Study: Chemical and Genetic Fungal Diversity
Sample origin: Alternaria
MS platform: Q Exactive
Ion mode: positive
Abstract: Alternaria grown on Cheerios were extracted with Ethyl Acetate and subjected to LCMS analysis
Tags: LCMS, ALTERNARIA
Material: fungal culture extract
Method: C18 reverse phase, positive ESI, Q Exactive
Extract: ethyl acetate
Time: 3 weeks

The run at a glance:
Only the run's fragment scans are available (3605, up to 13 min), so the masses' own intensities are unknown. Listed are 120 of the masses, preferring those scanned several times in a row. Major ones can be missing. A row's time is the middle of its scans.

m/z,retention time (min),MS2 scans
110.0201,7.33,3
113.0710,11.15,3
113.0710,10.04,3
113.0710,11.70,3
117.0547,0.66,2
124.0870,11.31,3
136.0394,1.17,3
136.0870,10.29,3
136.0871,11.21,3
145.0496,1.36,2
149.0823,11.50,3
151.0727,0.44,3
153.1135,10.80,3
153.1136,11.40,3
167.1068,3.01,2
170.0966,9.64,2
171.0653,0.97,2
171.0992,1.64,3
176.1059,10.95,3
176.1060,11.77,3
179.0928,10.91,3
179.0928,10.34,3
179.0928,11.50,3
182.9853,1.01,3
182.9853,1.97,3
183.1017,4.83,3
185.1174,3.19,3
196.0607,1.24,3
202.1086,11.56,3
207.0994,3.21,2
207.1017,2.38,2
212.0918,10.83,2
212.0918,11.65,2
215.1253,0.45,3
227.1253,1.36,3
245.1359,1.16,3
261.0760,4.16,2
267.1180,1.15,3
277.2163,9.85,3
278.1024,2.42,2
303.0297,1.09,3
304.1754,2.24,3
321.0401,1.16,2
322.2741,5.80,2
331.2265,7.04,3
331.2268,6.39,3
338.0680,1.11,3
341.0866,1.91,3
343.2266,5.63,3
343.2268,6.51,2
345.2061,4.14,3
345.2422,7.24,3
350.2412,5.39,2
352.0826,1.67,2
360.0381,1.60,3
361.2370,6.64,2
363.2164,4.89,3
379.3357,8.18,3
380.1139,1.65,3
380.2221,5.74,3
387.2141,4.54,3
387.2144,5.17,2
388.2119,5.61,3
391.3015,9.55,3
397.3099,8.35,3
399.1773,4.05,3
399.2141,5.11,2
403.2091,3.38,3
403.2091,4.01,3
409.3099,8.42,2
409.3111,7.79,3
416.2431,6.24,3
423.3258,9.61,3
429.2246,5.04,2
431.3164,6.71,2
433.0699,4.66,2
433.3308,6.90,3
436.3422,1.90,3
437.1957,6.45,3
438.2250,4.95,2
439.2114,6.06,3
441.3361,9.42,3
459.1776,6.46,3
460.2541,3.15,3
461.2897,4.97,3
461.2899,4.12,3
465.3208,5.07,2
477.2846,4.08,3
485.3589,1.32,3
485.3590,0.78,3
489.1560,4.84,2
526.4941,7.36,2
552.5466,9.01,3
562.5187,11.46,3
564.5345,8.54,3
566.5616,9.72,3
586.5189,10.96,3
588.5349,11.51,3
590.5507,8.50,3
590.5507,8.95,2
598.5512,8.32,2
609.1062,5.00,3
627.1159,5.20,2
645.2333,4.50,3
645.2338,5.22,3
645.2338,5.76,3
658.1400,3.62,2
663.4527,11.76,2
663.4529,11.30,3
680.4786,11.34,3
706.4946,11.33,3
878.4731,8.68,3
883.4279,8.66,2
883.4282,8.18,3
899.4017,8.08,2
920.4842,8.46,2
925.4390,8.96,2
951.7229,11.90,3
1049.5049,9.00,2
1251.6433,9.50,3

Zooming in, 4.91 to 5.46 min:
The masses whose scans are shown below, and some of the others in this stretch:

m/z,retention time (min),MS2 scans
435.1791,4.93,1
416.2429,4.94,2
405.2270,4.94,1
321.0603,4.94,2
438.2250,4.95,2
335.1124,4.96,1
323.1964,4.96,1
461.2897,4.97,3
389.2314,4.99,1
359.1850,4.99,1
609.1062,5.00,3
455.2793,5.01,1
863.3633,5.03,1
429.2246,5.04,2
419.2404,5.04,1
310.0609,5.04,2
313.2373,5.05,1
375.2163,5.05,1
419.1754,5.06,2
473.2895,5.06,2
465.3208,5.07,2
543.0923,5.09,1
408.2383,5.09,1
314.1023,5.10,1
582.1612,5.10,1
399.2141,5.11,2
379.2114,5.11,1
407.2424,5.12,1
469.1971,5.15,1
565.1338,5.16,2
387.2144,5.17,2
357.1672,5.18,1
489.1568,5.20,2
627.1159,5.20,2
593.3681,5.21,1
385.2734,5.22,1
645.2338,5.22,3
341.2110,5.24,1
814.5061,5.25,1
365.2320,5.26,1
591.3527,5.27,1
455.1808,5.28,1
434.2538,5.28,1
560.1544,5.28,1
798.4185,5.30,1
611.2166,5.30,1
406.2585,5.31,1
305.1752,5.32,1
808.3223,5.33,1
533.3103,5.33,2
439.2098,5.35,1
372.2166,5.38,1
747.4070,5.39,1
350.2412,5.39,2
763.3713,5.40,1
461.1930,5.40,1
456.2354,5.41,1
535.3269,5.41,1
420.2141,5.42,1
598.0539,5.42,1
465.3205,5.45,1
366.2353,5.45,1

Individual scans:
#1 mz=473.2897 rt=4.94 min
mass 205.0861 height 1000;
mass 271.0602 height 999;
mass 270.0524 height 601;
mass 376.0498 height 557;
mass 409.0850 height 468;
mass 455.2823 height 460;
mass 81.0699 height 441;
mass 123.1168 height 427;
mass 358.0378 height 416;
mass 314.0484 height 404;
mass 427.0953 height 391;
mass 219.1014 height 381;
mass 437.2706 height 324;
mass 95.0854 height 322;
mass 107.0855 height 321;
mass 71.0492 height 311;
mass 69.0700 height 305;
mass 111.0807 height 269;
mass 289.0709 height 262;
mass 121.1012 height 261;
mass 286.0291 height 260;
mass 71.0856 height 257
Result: Fragments with one fitting formula: 123.1168 C9H15+, 121.1012 C9H13+, 111.0807 C7H11O+, 107.0855 C8H11+, 95.0854 C7H11+, 81.0699 C6H9+, 71.0856 C5H11+, 71.0492 C4H7O+, 69.0700 C5H9+.

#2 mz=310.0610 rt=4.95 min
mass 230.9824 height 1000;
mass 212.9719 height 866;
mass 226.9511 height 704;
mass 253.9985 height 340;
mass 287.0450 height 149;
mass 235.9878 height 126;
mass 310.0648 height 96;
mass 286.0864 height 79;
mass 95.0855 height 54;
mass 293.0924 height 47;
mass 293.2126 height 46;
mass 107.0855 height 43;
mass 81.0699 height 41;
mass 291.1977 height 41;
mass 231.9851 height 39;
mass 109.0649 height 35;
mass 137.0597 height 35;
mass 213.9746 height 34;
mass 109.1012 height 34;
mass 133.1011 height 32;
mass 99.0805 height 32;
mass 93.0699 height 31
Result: Reads as inorganic or metal-containing ion. Estimated probability 0.80.

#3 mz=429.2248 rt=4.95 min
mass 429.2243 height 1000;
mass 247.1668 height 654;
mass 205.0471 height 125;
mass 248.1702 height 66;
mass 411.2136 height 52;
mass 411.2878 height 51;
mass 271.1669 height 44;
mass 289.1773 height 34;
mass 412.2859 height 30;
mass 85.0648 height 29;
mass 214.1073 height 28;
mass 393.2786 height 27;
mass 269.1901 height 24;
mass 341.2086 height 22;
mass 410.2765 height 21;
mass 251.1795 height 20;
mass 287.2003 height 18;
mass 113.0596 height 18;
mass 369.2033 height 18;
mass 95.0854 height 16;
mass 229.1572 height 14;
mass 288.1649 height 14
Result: C23H34NaO6+; most likely C23H34O6 as [M+Na]+. No structure assigned. Estimated probability 0.70.
Fragment ions:
- 85.0648 C5H9O+
- 205.0471 C9H10NaO4+
- 247.1668 C14H24NaO2+
- 271.1669 C16H24NaO2+
- 289.1773 C16H26NaO3+
- 411.2136 C23H32NaO5+
- 429.2243 precursor

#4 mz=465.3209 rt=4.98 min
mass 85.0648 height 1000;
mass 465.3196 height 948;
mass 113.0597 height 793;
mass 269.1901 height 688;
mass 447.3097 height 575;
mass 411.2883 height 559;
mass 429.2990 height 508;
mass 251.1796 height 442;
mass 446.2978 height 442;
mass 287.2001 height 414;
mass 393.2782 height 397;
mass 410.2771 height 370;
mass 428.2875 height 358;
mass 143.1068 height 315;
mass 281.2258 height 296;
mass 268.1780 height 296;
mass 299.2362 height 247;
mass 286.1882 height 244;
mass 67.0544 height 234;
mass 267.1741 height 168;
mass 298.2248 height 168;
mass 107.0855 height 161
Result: C27H45O6+; most likely C27H44O6 as [M+H]+. No structure assigned. Estimated probability 0.82.
Fragment ions:
- 67.0544 C5H7+
- 85.0648 C5H9O+
- 107.0855 C8H11+
- 113.0597 C6H9O2+
- 143.1068 C8H15O2+
- 251.1796 C19H23+
- 287.2001 C19H27O2+
- 299.2362 C21H31O+
- 393.2782 C27H37O2+
- 411.2883 C27H39O3+
- 429.2990 C27H41O4+
- 447.3097 C27H43O5+
- 465.3196 precursor

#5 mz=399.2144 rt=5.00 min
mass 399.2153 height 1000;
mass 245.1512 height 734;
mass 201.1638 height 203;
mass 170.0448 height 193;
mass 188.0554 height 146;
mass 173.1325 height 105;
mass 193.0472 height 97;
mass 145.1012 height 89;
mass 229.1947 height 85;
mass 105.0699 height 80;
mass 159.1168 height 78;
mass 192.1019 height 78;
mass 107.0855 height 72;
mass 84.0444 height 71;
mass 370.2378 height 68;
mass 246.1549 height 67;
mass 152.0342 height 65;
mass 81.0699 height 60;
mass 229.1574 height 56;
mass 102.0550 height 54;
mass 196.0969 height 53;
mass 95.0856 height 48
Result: C22H32NaO5+; most likely C22H32O5 as [M+Na]+. No structure assigned. Estimated probability 0.74.
Fragment ions:
- 81.0699 C6H9+
- 95.0856 C7H11+
- 105.0699 C8H9+
- 107.0855 C8H11+
- 145.1012 C11H13+
- 159.1168 C12H15+
- 173.1325 C13H17+
- 193.0472 C8H10NaO4+
- 201.1638 C15H21+
- 229.1947 C17H25+
- 245.1512 C14H22NaO2+
- 399.2153 precursor

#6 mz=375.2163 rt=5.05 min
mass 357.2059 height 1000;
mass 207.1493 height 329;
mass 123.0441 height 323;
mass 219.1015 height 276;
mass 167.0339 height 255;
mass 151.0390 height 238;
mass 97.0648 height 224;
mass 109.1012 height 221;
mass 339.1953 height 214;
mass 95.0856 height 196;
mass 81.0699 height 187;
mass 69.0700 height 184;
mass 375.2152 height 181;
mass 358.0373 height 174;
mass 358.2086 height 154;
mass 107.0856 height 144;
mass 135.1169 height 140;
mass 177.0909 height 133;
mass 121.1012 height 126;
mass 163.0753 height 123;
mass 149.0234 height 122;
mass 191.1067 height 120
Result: C22H31O5+; most likely C22H30O5 as [M+H]+. No structure assigned. Estimated probability 0.88.
Fragment ions:
- 69.0700 C5H9+
- 81.0699 C6H9+
- 95.0856 C7H11+
- 97.0648 C6H9O+
- 107.0856 C8H11+
- 109.1012 C8H13+
- 121.1012 C9H13+
- 123.0441 C7H7O2+
- 135.1169 C10H15+
- 149.0234 C8H5O3+
- 151.0390 C8H7O3+
- 163.0753 C10H11O2+
- 167.0339 C8H7O4+
- 177.0909 C11H13O2+
- 191.1067 C12H15O2+
- 219.1015 C13H15O3+
- 339.1953 C22H27O3+
- 357.2059 C22H29O4+
- 375.2152 precursor

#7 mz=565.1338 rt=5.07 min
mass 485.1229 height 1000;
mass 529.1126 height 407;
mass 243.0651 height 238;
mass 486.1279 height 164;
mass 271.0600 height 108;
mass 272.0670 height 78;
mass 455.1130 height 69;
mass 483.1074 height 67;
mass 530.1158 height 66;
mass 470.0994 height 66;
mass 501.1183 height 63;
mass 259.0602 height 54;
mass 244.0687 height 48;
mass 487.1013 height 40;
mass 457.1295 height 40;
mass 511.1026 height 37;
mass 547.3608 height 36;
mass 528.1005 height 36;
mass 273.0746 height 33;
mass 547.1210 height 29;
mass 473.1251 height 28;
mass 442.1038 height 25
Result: C29H25O12+; most likely C29H24O12 as [M+H]+. No structure assigned. Estimated probability 0.99.
Chance of each structure for C29H24O12 [M+H]+:
- COc1cc(O)c(C(=O)O)c(-c2c(C)cc(O)c(O)c2-c2c(O)c(O)cc(C)c2-c2cc(O)cc(O)c2C(=O)O)c1 (in silico), p=13%
- none of these, p=87%
Fragment ions:
- 243.0651 C14H11O4+
- 259.0602 C14H11O5+
- 271.0600 C15H11O5+
- 455.1130 C27H19O7+
- 483.1074 C28H19O8+
- 485.1229 C28H21O8+
- 501.1183 C28H21O9+
- 529.1126 C29H21O10+

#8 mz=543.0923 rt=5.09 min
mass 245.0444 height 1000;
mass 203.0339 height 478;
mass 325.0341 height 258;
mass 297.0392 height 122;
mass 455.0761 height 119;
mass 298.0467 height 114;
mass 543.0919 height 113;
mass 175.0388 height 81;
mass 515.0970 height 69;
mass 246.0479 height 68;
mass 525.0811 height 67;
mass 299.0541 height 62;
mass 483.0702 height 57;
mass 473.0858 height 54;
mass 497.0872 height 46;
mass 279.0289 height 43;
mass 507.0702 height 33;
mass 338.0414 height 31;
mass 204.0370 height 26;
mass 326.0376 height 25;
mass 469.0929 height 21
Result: C29H19O11+; most likely C29H18O11 as [M+H]+. No structure assigned. Estimated probability 0.89.
Fragment ions:
- 175.0388 C10H7O3+
- 203.0339 C11H7O4+
- 245.0444 C13H9O5+
- 297.0392 C16H9O6+
- 298.0467 C16H10O6+•
- 299.0541 C16H11O6+
- 325.0341 C17H9O7+
- 455.0761 C26H15O8+
- 473.0858 C26H17O9+
- 483.0702 C27H15O9+
- 497.0872 C28H17O9+
- 515.0970 C28H19O10+
- 525.0811 C29H17O10+
- 543.0919 precursor

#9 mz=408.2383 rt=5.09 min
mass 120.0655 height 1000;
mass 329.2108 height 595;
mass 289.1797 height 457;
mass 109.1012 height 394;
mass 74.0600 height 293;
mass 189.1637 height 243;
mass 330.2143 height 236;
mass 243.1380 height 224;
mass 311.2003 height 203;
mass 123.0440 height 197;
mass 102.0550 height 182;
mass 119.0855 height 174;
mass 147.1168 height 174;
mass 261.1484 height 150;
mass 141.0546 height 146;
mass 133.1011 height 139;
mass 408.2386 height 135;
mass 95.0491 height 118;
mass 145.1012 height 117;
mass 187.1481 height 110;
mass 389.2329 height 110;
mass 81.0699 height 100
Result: C22H34NO6+; most likely C22H33NO6 as [M+H]+. No structure assigned. Estimated probability 0.93.
Fragment ions:
- 74.0600 C3H8NO+
- 81.0699 C6H9+
- 95.0491 C6H7O+
- 102.0550 C4H8NO2+
- 109.1012 C8H13+
- 119.0855 C9H11+
- 120.0655 C4H10NO3+
- 123.0440 C7H7O2+
- 133.1011 C10H13+
- 141.0546 C7H9O3+
- 145.1012 C11H13+
- 147.1168 C11H15+
- 187.1481 C14H19+
- 189.1637 C14H21+
- 243.1380 C16H19O2+
- 261.1484 C16H21O3+
- 289.1797 C18H25O3+
- 311.2003 C21H27O2+
- 329.2108 C21H29O3+
- 408.2386 precursor

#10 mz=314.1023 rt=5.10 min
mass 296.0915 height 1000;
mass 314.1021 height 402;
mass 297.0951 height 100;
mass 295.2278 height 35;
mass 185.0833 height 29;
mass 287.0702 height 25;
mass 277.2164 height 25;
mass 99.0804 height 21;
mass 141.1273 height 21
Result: C17H16NO5+; most likely C17H15NO5 as [M+H]+. No structure assigned. Estimated probability 0.83.
Fragment ions:
- 296.0915 C17H14NO4+
- 314.1021 precursor

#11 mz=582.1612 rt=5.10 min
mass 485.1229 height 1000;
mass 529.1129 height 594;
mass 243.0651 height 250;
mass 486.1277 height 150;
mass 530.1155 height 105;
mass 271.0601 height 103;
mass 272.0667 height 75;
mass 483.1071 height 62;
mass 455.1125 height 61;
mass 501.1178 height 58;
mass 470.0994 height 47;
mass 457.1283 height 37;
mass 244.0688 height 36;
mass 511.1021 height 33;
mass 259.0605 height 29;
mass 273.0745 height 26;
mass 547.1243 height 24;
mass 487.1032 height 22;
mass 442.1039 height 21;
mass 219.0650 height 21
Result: Appears at about the same time as scan 7, and the two masses fit one molecule, C29H24O12, as [M+H]+ there and [M+NH4]+ here. The ion is then C29H28NO12+.
Fragment ions:
- 243.0651 C14H11O4+
- 271.0601 C15H11O5+
- 455.1125 C27H19O7+
- 483.1071 C28H19O8+
- 485.1229 C28H21O8+
- 501.1178 C28H21O9+
- 529.1129 C29H21O10+

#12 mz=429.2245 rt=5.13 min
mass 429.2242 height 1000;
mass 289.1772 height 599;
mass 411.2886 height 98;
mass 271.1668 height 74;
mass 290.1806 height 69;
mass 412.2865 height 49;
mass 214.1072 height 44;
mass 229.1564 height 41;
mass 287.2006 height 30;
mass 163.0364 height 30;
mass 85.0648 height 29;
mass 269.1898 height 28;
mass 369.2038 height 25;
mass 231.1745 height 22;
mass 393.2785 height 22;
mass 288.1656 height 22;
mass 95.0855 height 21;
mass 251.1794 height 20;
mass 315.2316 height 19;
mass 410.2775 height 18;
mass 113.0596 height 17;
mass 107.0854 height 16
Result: C23H34NaO6+; most likely C23H34O6 as [M+Na]+. No structure assigned. Estimated probability 0.93.
Fragment ions:
- 85.0648 C5H9O+
- 163.0364 C7H8NaO3+
- 229.1564 C14H22NaO+
- 269.1898 C19H25O+
- 271.1668 C16H24NaO2+
- 287.2006 C19H27O2+
- 289.1772 C16H26NaO3+
- 369.2038 C21H30NaO4+
- 429.2242 precursor

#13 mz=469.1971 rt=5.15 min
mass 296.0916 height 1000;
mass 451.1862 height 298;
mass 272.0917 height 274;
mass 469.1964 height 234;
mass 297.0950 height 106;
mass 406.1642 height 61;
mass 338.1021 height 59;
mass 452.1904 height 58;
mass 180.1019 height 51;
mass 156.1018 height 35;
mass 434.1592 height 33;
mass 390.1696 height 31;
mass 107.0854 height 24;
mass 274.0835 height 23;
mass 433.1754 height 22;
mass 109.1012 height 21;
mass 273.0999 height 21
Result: C25H29N2O7+; most likely C25H28N2O7 as [M+H]+. No structure assigned. Estimated probability 0.90.
Fragment ions:
- 180.1019 C10H14NO2+
- 272.0917 C15H14NO4+
- 296.0916 C17H14NO4+
- 338.1021 C19H16NO5+
- 406.1642 C24H24NO5+
- 451.1862 C25H27N2O6+
- 469.1964 precursor

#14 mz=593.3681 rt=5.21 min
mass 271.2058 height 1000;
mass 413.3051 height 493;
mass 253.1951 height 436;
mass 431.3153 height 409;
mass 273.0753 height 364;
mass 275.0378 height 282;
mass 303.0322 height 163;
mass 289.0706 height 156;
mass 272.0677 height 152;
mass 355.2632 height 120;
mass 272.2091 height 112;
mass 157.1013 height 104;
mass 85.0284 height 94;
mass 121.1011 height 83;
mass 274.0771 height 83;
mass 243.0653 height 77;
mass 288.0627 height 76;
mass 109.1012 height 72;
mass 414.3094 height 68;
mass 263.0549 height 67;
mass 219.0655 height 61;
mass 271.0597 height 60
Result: C33H53O9+; most likely C33H52O9 as [M+H]+. No structure assigned. Estimated probability 0.93. Likely class: Steroids and steroid derivatives.
Fragment ions:
- 85.0284 C4H5O2+
- 109.1012 C8H13+
- 121.1011 C9H13+
- 157.1013 C12H13+
- 219.0655 C12H11O4+
- 243.0653 C14H11O4+
- 253.1951 C19H25+
- 263.0549 C13H11O6+
- 271.0597 C15H11O5+
- 271.2058 C19H27O+
- 272.0677 C15H12O5+•
- 273.0753 C15H13O5+
- 289.0706 C15H13O6+
- 355.2632 C24H35O2+
- 413.3051 C27H41O3+
- 431.3153 C27H43O4+

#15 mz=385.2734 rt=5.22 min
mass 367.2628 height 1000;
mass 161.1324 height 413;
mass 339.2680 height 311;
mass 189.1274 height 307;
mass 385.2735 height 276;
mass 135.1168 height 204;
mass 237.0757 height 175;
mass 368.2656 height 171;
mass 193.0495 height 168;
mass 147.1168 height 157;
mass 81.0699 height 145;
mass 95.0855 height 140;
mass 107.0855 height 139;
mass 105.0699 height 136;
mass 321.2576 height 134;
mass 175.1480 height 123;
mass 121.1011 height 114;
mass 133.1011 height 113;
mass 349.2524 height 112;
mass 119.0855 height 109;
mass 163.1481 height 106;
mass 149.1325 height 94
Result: Level 3: related to the [M+H-H2O]+ ion of Methyl Deoxycholate, COC(=O)CCC(C)C1CCC2C3CCC4CC(O)CCC4(C)C3CC(O)C12C, with -H4 (-4.0313 Da). (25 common, 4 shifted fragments) That gives C25H37O3+. Treat the relationship as a lead only.
Fragment ions:
- 81.0699 C6H9+
- 95.0855 C7H11+
- 105.0699 C8H9+
- 107.0855 C8H11+
- 119.0855 C9H11+
- 121.1011 C9H13+
- 133.1011 C10H13+
- 135.1168 C10H15+
- 147.1168 C11H15+
- 149.1325 C11H17+
- 161.1324 C12H17+
- 163.1481 C12H19+
- 175.1480 C13H19+
- 321.2576 C24H33+
- 339.2680 C24H35O+
- 367.2628 C25H35O2+
- 385.2735 precursor

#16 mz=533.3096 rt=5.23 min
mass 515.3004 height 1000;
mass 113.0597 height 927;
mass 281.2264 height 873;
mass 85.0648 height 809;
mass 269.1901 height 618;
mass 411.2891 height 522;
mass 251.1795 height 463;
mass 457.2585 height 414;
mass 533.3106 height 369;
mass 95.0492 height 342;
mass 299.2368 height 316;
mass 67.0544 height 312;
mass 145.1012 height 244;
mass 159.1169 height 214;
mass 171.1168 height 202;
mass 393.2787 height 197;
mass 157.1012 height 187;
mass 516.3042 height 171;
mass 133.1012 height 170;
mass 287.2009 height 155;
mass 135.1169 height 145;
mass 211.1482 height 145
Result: C30H45O8+; most likely C30H44O8 as [M+H]+. No structure assigned. Estimated probability 0.94.
Fragment ions:
- 67.0544 C5H7+
- 85.0648 C5H9O+
- 95.0492 C6H7O+
- 113.0597 C6H9O2+
- 133.1012 C10H13+
- 135.1169 C10H15+
- 145.1012 C11H13+
- 157.1012 C12H13+
- 159.1169 C12H15+
- 171.1168 C13H15+
- 211.1482 C16H19+
- 251.1795 C19H23+
- 269.1901 C19H25O+
- 281.2264 C21H29+
- 287.2009 C19H27O2+
- 299.2368 C21H31O+
- 393.2787 C27H37O2+
- 411.2891 C27H39O3+
- 457.2585 C27H37O6+
- 515.3004 C30H43O7+
- 533.3106 precursor

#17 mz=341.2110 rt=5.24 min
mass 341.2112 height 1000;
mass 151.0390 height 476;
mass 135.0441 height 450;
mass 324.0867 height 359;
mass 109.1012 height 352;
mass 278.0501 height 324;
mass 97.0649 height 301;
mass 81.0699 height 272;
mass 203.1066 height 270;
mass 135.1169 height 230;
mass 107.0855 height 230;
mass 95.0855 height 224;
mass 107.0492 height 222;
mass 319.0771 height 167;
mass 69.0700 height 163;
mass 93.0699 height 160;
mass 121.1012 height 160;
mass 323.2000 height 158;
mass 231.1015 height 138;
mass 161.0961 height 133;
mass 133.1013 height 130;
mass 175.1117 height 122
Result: Composition C22H29O3+; not identified further. Estimated probability 1.00.
Fragment ions:
- 69.0700 C5H9+
- 81.0699 C6H9+
- 93.0699 C7H9+
- 95.0855 C7H11+
- 97.0649 C6H9O+
- 107.0492 C7H7O+
- 107.0855 C8H11+
- 109.1012 C8H13+
- 121.1012 C9H13+
- 133.1013 C10H13+
- 135.0441 C8H7O2+
- 135.1169 C10H15+
- 151.0390 C8H7O3+
- 161.0961 C11H13O+
- 175.1117 C12H15O+
- 203.1066 C13H15O2+
- 231.1015 C14H15O3+
- 323.2000 C22H27O2+
- 341.2112 precursor

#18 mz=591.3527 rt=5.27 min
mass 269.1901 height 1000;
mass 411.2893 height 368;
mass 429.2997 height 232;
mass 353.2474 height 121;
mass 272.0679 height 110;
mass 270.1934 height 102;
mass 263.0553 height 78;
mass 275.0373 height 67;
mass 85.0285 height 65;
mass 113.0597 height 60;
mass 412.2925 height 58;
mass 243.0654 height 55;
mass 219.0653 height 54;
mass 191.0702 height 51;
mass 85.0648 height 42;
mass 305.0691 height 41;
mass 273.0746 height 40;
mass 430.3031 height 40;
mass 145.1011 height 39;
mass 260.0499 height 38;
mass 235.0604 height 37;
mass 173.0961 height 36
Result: C33H51O9+; most likely C33H50O9 as [M+H]+. No structure assigned. Estimated probability 0.95. Likely class: Steroids and steroid derivatives.
Fragment ions:
- 85.0285 C4H5O2+
- 85.0648 C5H9O+
- 113.0597 C6H9O2+
- 191.0702 C11H11O3+
- 219.0653 C12H11O4+
- 243.0654 C14H11O4+
- 263.0553 C13H11O6+
- 269.1901 C19H25O+
- 272.0679 C15H12O5+•
- 353.2474 C24H33O2+
- 411.2893 C27H39O3+
- 429.2997 C27H41O4+

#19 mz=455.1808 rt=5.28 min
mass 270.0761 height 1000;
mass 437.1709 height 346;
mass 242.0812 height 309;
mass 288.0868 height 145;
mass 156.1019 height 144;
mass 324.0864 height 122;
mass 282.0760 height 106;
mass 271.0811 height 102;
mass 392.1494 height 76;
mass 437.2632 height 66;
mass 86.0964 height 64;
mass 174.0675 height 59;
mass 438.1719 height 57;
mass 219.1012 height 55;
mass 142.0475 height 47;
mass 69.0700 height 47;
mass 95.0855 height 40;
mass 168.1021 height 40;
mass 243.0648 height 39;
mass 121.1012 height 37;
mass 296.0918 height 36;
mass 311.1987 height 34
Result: Ion formula probably C24H27N2O7+. Estimated probability 0.83.
Fragment ions:
- 69.0700 C5H9+
- 86.0964 C5H12N+
- 156.1019 C8H14NO2+
- 219.1012 C13H15O3+
- 242.0812 C14H12NO3+
- 270.0761 C15H12NO4+
- 282.0760 C16H12NO4+
- 288.0868 C15H14NO5+
- 324.0864 C18H14NO5+
- 392.1494 C23H22NO5+
- 437.1709 C24H25N2O6+

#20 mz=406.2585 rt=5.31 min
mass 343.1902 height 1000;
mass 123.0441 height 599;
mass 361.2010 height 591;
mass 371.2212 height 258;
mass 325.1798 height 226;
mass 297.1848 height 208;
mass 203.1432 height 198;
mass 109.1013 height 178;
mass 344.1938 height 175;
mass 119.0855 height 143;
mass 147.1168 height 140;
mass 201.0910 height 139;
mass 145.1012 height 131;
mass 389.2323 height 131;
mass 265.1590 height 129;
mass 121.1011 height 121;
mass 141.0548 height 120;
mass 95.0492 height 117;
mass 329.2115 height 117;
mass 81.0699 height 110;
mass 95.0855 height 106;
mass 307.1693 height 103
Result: Composition C23H36NO5+; not identified further. Estimated probability 0.99. Likely class: Prenol lipids.
Fragment ions:
- 81.0699 C6H9+
- 95.0492 C6H7O+
- 95.0855 C7H11+
- 109.1013 C8H13+
- 119.0855 C9H11+
- 121.1011 C9H13+
- 123.0441 C7H7O2+
- 141.0548 C7H9O3+
- 145.1012 C11H13+
- 147.1168 C11H15+
- 201.0910 C13H13O2+
- 203.1432 C14H19O+
- 297.1848 C20H25O2+
- 307.1693 C21H23O2+
- 325.1798 C21H25O3+
- 329.2115 C21H29O3+
- 343.1902 C21H27O4+
- 361.2010 C21H29O5+
- 371.2212 C23H31O4+
- 389.2323 C23H33O5+

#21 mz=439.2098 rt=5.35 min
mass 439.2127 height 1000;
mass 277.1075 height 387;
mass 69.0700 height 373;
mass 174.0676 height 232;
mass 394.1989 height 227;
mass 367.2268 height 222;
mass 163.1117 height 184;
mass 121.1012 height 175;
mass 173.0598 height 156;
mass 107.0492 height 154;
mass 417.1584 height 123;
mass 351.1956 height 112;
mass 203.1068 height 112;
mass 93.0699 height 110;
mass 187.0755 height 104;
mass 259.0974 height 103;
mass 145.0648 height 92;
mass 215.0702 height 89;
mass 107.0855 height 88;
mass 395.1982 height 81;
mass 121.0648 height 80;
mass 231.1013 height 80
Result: C26H31O6+; most likely C26H30O6 as [M+H]+. No structure assigned. Estimated probability 0.87.
Chance of each structure for C26H30O6 [M+H]+:
- CCC(C)C=CC=CC=CC(=O)C=C(O)C1=C2CC3=C(COC(C)C3)C(=O)C2(C)OC1=O (in silico), p=10%
- none of these, p=90%
Fragment ions:
- 69.0700 C5H9+
- 93.0699 C7H9+
- 107.0492 C7H7O+
- 107.0855 C8H11+
- 121.0648 C8H9O+
- 121.1012 C9H13+
- 145.0648 C10H9O+
- 163.1117 C11H15O+
- 173.0598 C11H9O2+
- 174.0676 C11H10O2+•
- 187.0755 C12H11O2+
- 203.1068 C13H15O2+
- 215.0702 C13H11O3+
- 231.1013 C14H15O3+
- 259.0974 C15H15O4+
- 277.1075 C15H17O5+
- 351.1956 C23H27O3+
- 367.2268 C24H31O3+
- 439.2127 precursor

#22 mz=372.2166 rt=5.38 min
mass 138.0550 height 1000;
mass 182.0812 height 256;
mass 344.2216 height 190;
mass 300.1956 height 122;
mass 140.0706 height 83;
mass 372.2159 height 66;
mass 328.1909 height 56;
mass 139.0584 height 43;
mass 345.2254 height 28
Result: Composition C22H30NO4+; not identified further. Estimated probability 0.95.
Fragment ions:
- 138.0550 C7H8NO2+
- 140.0706 C7H10NO2+
- 182.0812 C9H12NO3+
- 300.1956 C19H26NO2+
- 328.1909 C20H26NO3+
- 344.2216 C21H30NO3+
- 372.2159 precursor

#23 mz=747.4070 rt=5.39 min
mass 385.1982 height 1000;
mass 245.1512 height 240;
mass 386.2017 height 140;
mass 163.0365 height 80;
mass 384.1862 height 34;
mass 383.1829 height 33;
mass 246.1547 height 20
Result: Composition C42H60NaO10+; not identified further. Estimated probability 0.97. Likely class: Naphthopyrans.
Fragment ions:
- 163.0365 C7H8NaO3+
- 245.1512 C14H22NaO2+
- 385.1982 C21H30NaO5+

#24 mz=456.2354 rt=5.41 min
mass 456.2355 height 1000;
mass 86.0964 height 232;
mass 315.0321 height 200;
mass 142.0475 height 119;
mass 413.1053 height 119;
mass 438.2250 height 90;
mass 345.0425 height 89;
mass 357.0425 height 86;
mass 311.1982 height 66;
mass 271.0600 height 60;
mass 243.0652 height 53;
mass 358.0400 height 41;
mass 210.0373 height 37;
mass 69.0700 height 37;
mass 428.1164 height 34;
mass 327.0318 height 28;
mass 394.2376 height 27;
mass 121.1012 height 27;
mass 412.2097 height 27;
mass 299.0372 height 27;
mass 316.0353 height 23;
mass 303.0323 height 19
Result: C24H35NNaO6+; most likely C24H35NO6 as [M+Na]+. No structure assigned.

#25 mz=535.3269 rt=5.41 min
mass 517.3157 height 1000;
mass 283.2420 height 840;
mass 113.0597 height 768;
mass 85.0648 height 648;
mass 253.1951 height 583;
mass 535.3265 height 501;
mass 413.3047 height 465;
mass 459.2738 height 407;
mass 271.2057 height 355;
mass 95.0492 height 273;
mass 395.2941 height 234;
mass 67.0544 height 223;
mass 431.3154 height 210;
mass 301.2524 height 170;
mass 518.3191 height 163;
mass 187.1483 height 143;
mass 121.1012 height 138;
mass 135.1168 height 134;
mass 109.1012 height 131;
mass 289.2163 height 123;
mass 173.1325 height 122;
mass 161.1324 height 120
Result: Composition C30H47O8+; not identified further. Estimated probability 0.99. Likely class: Steroids and steroid derivatives.
Fragment ions:
- 67.0544 C5H7+
- 85.0648 C5H9O+
- 95.0492 C6H7O+
- 109.1012 C8H13+
- 113.0597 C6H9O2+
- 121.1012 C9H13+
- 135.1168 C10H15+
- 161.1324 C12H17+
- 173.1325 C13H17+
- 187.1483 C14H19+
- 253.1951 C19H25+
- 271.2057 C19H27O+
- 283.2420 C21H31+
- 289.2163 C19H29O2+
- 301.2524 C21H33O+
- 395.2941 C27H39O2+
- 413.3047 C27H41O3+
- 431.3154 C27H43O4+
- 459.2738 C27H39O6+
- 517.3157 C30H45O7+
- 535.3265 precursor

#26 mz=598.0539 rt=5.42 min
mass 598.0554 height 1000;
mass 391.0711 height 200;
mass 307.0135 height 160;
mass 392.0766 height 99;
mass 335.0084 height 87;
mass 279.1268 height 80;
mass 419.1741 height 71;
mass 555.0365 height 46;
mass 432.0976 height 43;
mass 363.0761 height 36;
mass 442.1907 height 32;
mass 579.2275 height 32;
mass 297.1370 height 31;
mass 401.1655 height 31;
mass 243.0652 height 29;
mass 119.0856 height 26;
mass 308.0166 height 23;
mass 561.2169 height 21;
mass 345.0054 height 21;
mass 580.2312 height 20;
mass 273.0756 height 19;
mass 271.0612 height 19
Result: Fragments with one fitting formula: 119.0856 C9H11+.

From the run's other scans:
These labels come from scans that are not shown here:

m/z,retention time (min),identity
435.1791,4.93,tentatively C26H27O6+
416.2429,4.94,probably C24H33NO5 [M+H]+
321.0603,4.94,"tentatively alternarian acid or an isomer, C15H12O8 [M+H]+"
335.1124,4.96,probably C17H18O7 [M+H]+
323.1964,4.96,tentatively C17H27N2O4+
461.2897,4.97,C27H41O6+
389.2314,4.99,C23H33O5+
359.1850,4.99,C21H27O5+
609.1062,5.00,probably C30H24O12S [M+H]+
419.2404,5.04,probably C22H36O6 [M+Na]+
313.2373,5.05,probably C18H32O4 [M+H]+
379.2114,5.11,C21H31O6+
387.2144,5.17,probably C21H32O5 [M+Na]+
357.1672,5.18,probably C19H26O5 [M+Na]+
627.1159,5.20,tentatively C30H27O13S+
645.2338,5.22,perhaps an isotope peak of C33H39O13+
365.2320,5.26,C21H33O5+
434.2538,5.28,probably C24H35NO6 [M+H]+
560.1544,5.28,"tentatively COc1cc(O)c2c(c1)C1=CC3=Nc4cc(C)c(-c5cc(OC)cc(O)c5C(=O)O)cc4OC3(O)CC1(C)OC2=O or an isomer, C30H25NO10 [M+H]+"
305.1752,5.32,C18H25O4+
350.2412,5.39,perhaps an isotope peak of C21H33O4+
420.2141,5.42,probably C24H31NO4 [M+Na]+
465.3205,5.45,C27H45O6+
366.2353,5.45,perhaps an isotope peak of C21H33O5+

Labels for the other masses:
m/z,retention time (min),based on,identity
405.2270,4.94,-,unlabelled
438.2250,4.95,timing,probably [M+Na]+ of the molecule that gives 416.2429 (C24H33NO5)
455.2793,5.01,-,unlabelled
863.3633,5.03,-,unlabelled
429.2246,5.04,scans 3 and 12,probably C23H34O6 [M+Na]+
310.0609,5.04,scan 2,probably an inorganic or metal-containing ion
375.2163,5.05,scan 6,probably C22H30O5 [M+H]+
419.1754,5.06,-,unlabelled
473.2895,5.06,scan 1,unlabelled
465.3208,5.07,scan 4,probably C27H44O6 [M+H]+
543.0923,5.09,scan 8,probably C29H18O11 [M+H]+
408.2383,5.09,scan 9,probably C22H33NO6 [M+H]+
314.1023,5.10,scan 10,probably C17H15NO5 [M+H]+
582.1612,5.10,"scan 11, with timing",probably [M+NH4]+ of the molecule that gives 565.1338 (C29H24O12)
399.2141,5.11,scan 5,probably C22H32O5 [M+Na]+
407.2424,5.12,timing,probably [M+H]+ of the molecule that gives 429.2246 (C23H34O6)
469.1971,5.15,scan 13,probably C25H28N2O7 [M+H]+
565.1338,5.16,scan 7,probably C29H24O12 [M+H]+
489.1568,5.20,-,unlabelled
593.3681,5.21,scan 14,probably C33H52O9 [M+H]+
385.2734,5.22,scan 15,C25H37O3+
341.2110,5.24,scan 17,C22H29O3+
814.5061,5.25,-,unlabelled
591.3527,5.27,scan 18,probably C33H50O9 [M+H]+
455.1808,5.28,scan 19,tentatively C24H27N2O7+
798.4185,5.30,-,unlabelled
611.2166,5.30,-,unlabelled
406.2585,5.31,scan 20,C23H36NO5+
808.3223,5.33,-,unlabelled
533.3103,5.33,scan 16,probably C30H44O8 [M+H]+
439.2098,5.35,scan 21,probably C26H30O6 [M+H]+
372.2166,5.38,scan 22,C22H30NO4+
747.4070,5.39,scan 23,C42H60NaO10+
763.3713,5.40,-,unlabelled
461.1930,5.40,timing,probably [M+Na]+ of the molecule that gives 439.2098 (C26H30O6)
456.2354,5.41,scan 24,probably C24H35NO6 [M+Na]+
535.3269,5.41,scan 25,C30H47O8+
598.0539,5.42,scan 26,unlabelled

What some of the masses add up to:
- At 4.94 min, 2 masses probably come from one molecule, C24H33NO5: 416.2429 [M+H]+ and 438.2250 [M+Na]+.
- At 5.04 min, 2 masses probably come from one molecule, C23H34O6: 429.2246 [M+Na]+ and 407.2424 [M+H]+.
- At 5.16 min, 2 masses probably come from one molecule, C29H24O12: 565.1338 [M+H]+ and 582.1612 [M+NH4]+.
- At 5.35 min, 2 masses probably come from one molecule, C26H30O6: 439.2098 [M+H]+ and 461.1930 [M+Na]+.